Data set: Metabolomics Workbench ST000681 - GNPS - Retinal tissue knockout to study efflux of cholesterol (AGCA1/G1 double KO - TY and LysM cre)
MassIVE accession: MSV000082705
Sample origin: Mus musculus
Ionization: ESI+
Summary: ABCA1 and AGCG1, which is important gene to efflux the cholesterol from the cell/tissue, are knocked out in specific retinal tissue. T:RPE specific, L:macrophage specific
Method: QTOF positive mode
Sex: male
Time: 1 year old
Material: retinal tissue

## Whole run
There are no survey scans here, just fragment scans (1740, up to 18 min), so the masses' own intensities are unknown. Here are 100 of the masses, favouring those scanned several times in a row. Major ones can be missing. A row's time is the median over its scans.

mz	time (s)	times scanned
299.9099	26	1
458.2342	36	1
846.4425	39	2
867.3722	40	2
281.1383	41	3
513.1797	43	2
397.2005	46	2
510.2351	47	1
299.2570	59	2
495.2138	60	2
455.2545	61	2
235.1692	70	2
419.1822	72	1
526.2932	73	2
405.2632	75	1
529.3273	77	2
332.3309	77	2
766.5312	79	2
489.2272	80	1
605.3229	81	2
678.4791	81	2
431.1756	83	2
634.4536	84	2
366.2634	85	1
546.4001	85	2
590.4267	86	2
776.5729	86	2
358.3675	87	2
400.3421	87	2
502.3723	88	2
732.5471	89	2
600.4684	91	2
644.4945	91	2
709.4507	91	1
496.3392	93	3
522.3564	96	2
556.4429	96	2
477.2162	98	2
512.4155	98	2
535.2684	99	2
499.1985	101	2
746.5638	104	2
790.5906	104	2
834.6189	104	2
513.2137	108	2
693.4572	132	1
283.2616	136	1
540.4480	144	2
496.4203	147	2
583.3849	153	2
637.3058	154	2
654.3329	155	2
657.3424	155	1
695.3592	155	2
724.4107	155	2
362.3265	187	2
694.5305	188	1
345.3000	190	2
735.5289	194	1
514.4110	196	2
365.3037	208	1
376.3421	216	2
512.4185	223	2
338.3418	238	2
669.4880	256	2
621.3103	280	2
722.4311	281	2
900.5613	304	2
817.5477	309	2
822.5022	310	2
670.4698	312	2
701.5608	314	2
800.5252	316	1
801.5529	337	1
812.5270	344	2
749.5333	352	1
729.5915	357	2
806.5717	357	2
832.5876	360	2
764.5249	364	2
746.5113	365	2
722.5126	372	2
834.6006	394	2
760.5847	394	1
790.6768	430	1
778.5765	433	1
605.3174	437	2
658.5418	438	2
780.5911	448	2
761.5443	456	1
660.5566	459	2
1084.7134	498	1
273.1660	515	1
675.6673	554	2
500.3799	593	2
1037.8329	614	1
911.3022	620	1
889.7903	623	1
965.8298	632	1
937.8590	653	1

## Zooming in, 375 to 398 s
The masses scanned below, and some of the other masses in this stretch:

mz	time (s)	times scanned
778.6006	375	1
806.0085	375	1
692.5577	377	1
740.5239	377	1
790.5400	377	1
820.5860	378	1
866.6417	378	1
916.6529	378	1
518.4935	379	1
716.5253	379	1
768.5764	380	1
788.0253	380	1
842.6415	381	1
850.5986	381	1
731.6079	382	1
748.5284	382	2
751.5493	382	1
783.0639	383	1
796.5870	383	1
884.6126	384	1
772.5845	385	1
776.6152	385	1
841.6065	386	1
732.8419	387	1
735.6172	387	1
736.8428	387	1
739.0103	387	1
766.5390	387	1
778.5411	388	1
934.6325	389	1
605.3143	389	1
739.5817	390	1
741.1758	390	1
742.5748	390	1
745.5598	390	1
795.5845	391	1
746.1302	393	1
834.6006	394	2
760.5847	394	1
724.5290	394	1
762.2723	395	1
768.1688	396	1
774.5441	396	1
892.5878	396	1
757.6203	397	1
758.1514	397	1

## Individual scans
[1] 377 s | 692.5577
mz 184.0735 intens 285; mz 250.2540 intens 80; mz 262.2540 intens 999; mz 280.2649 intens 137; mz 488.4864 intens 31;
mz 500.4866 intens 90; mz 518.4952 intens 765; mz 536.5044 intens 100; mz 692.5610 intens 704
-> Reads as inorganic or metal-containing ion. This scan alone may not settle the call.

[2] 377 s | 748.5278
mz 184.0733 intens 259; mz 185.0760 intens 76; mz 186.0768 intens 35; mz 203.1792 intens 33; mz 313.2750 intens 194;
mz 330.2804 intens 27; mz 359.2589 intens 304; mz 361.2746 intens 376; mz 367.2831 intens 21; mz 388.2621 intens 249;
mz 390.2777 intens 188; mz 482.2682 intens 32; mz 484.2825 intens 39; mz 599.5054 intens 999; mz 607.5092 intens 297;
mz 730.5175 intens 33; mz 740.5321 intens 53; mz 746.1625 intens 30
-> The ion is C43H75NO7P+. Likely class: Glycerophospholipids.
Fragment ions:
184.0733 = C5H15NO4P+
313.2750 = C19H37O3+
359.2589 = C23H35O3+
361.2746 = C23H37O3+
607.5092 = C41H67O3+ (loss of C2H8NO4P)

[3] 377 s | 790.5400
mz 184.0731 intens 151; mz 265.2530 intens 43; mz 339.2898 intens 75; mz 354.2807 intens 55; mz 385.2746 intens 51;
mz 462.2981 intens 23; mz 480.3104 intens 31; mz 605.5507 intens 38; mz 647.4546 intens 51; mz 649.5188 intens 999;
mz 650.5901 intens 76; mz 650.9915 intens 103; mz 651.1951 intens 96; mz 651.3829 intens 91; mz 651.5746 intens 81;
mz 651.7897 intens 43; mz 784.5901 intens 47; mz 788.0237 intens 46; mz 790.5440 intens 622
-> Level 4: C45H77NO8P+.
Fragment ions:
184.0731 = C5H15NO4P+
265.2530 = C18H33O+
339.2898 = C21H39O3+
354.2807 = C24H36NO+
385.2746 = C25H37O3+
649.5188 = C43H69O4+ (loss of C2H8NO4P)
650.5901 = C44H76NO2+ (loss of CHO6P)
651.5746 = C44H75O3+ (loss of CH2NO5P)
790.5440 = precursor

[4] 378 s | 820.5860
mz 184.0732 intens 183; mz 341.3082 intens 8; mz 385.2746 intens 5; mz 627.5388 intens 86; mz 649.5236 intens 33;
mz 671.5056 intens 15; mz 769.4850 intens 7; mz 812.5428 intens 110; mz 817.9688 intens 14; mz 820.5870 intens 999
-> Ion formula probably C47H83NO8P+.
Fragment ions:
184.0732 = C5H15NO4P+
671.5056 = C45H67O4+
820.5870 = precursor

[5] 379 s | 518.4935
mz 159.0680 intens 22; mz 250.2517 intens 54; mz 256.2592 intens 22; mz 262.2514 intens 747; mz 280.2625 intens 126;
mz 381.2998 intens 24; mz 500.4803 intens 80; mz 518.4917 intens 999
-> The ion is C34H64NO2+.
Fragment ions:
250.2517 = C17H32N+
262.2514 = C18H32N+
280.2625 = C18H34NO+
500.4803 = C34H62NO+ (loss of H2O)
518.4917 = precursor

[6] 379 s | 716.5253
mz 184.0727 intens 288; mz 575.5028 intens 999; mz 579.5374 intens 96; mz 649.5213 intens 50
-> Ion formula probably C39H75NO8P+. Likely class: Glycerophospholipids.
Fragment ions:
184.0727 = C5H15NO4P+
575.5028 = C37H67O4+ (loss of C2H8NO4P)
579.5374 = C37H71O4+ (loss of C2H4NO4P)

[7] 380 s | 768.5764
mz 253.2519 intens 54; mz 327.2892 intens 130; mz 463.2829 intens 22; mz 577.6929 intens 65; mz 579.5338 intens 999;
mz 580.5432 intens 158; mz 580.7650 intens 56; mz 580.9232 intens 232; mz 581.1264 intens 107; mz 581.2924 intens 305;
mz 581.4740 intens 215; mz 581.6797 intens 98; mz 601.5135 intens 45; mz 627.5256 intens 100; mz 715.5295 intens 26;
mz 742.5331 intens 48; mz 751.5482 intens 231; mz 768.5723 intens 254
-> The ion is C40H83NO10P+. Likely class: Glycerophospholipids.
Fragment ions:
253.2519 = C17H33O+
327.2892 = C20H39O3+
579.5338 = C37H71O4+
751.5482 = C40H80O10P+ (loss of NH3)
768.5723 = precursor

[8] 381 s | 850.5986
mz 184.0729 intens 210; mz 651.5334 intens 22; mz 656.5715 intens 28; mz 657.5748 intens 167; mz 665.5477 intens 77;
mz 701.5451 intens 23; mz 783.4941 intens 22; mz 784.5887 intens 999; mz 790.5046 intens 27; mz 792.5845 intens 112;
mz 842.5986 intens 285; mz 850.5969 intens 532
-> Tentatively the lipid PC 40:6;O (C48H84NO9P, [M+H]+).
Fragment ions:
184.0729 = C5H15NO4P+
784.5887 = C44H83NO8P+ (loss of C4H2O)
792.5845 = C46H83NO7P+ (loss of C2H2O2)
850.5969 = precursor

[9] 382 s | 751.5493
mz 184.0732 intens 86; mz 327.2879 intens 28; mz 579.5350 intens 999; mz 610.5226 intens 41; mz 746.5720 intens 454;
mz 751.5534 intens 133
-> C40H80O10P+; most likely C40H79O10P as [M+H]+. No structure assigned. Likely class: Glycerophospholipids.
Fragment ions:
579.5350 = C37H71O4+ (loss of C3H9O6P)
751.5534 = precursor

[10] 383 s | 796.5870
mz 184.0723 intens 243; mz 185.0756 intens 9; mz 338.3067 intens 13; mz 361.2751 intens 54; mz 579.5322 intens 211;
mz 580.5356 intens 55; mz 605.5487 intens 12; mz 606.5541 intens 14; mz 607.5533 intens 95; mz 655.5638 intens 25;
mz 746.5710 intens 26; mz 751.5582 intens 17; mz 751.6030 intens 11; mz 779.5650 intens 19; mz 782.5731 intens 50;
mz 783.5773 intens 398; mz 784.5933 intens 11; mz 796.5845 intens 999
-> Ion formula probably C45H83NO8P+.
Fragment ions:
184.0723 = C5H15NO4P+
361.2751 = C23H37O3+
579.5322 = C37H71O4+
655.5638 = C43H75O4+ (loss of C2H8NO4P)
746.5710 = C41H81NO8P+ (loss of C4H2)
751.5582 = C44H80O7P+ (loss of CH3NO)
782.5731 = C44H81NO8P+ (loss of CH2)
783.5773 = C44H82NO8P+•
796.5845 = precursor

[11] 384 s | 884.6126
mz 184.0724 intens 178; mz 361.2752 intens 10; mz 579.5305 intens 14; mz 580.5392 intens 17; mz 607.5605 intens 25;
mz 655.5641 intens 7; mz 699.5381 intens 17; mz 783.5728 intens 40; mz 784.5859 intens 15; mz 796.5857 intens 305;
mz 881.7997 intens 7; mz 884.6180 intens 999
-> phosphatidylcholine; PC 44:9; C52H86NO8P; [M+H]+. Only the total of carbons and double bonds is known.
Fragment ions:
184.0724 = C5H15NO4P+
579.5305 = C37H71O4+
884.6180 = precursor

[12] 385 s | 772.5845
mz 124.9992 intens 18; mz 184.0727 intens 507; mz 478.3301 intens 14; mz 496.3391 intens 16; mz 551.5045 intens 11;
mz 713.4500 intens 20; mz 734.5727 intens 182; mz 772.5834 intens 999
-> The ion is C43H83NO8P+. Likely class: Glycerophospholipids.
Fragment ions:
184.0727 = C5H15NO4P+
734.5727 = C40H81NO8P+ (loss of C3H2)
772.5834 = precursor

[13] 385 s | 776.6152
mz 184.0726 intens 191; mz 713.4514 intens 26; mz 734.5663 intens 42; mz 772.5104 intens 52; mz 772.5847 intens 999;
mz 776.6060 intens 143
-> Ion formula probably C43H87NO8P+. Much of the strong signal is not assigned to this ion.

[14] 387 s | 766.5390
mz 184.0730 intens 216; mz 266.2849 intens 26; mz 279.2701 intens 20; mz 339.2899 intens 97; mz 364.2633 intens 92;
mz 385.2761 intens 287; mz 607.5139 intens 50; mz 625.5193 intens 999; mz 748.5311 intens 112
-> The ion is C43H77NO8P+. Likely class: Glycerophospholipids.
Fragment ions:
184.0730 = C5H15NO4P+
339.2899 = C21H39O3+
364.2633 = C25H34NO+
625.5193 = C41H69O4+ (loss of C2H8NO4P)
748.5311 = C43H75NO7P+ (loss of H2O)

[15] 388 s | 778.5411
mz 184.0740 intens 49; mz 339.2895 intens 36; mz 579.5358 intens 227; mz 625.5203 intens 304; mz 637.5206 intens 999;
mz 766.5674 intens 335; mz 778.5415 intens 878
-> phosphatidylethanolamine; PE 39:6; C44H76NO8P; [M+H]+. Only the total of carbons and double bonds is known.
Fragment ions:
579.5358 = C37H71O4+ (loss of C7H6NO4P)
625.5203 = C41H69O4+ (loss of C3H8NO4P)
637.5206 = C42H69O4+ (loss of C2H8NO4P)
778.5415 = precursor

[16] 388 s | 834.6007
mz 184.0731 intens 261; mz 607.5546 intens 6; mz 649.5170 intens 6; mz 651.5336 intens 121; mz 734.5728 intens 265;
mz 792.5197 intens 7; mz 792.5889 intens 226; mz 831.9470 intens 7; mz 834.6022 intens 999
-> PC 40:6, C48H84NO8P, [M+H]+; phosphatidylcholine by its class-specific fragments.
Fragment ions:
184.0731 = C5H15NO4P+
792.5889 = C46H83NO7P+ (loss of C2H2O)
834.6022 = precursor

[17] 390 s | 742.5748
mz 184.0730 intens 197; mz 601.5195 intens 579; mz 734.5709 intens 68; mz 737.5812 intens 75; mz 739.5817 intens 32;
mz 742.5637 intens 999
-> Ion formula probably C42H81NO7P+.
Fragment ions:
184.0730 = C5H15NO4P+
601.5195 = C39H69O4+

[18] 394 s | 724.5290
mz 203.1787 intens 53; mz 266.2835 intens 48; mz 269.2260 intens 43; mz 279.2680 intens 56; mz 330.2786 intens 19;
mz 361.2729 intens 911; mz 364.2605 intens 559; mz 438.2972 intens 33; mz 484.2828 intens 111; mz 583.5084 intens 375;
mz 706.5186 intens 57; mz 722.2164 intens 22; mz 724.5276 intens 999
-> The ion is C41H75NO7P+. Likely class: Glycerophospholipids.
Fragment ions:
203.1787 = C15H23+
266.2835 = C18H36N+
269.2260 = C20H29+
279.2680 = C19H35O+
361.2729 = C23H37O3+
364.2605 = C18H39NO4P+
484.2828 = C25H43NO6P+
583.5084 = C39H67O3+ (loss of C2H8NO4P)
706.5186 = C41H73NO6P+ (loss of H2O)
724.5276 = precursor

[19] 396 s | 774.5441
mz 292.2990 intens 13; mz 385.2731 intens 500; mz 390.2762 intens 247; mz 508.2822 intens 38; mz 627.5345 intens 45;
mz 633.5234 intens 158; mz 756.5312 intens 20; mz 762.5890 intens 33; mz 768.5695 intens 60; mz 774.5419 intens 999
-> The ion is C45H77NO7P+. Likely class: Glycerophospholipids.
Fragment ions:
508.2822 = C27H43NO6P+
627.5345 = C41H71O4+ (loss of C4H6NO3P)
633.5234 = C43H69O3+ (loss of C2H8NO4P)
756.5312 = C45H75NO6P+ (loss of H2O)
774.5419 = precursor

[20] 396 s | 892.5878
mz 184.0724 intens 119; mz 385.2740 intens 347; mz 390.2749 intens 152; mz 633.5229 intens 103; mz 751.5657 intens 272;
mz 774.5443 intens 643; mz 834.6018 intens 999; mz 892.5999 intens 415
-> Ion formula probably C53H83NO8P+.
Fragment ions:
184.0724 = C5H15NO4P+
385.2740 = C25H37O3+
390.2749 = C20H41NO4P+
751.5657 = C51H75O4+ (loss of C2H8NO4P)

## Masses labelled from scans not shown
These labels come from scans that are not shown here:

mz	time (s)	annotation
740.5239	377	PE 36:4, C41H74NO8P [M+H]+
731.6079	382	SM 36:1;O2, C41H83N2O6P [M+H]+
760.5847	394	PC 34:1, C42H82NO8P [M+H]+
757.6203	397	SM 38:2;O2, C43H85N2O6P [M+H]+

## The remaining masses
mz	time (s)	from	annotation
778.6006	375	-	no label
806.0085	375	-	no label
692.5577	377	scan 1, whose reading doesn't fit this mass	no label
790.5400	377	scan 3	C45H77NO8P+
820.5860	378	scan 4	tentatively C47H83NO8P+
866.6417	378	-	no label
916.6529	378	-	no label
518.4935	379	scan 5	C34H64NO2+
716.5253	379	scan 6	tentatively C39H75NO8P+
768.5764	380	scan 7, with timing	probably [M+NH4]+ of the molecule that gives 751.5493 (C40H79O10P)
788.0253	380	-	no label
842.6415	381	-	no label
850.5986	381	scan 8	tentatively PC 40:6;O, C48H84NO9P [M+H]+
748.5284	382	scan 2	C43H75NO7P+
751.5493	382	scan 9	probably C40H79O10P [M+H]+
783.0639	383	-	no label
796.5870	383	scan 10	tentatively C45H83NO8P+
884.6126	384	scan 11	PC 44:9, C52H86NO8P [M+H]+
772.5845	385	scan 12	C43H83NO8P+
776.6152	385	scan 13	tentatively C43H87NO8P+ (the spectrum may be mixed)
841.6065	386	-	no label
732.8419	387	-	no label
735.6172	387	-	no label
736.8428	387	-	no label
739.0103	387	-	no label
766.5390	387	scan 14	C43H77NO8P+
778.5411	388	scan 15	PE 39:6, C44H76NO8P [M+H]+
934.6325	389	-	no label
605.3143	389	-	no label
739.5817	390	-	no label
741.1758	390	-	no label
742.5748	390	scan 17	tentatively C42H81NO7P+
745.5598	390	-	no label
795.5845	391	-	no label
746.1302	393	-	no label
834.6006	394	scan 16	PC 40:6, C48H84NO8P [M+H]+
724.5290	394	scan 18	C41H75NO7P+
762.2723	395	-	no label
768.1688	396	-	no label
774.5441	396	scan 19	C45H77NO7P+
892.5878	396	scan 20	tentatively C53H83NO8P+
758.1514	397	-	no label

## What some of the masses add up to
- At 382 s, 2 masses probably come from one molecule, C40H79O10P: 751.5493 [M+H]+ and 768.5764 [M+NH4]+.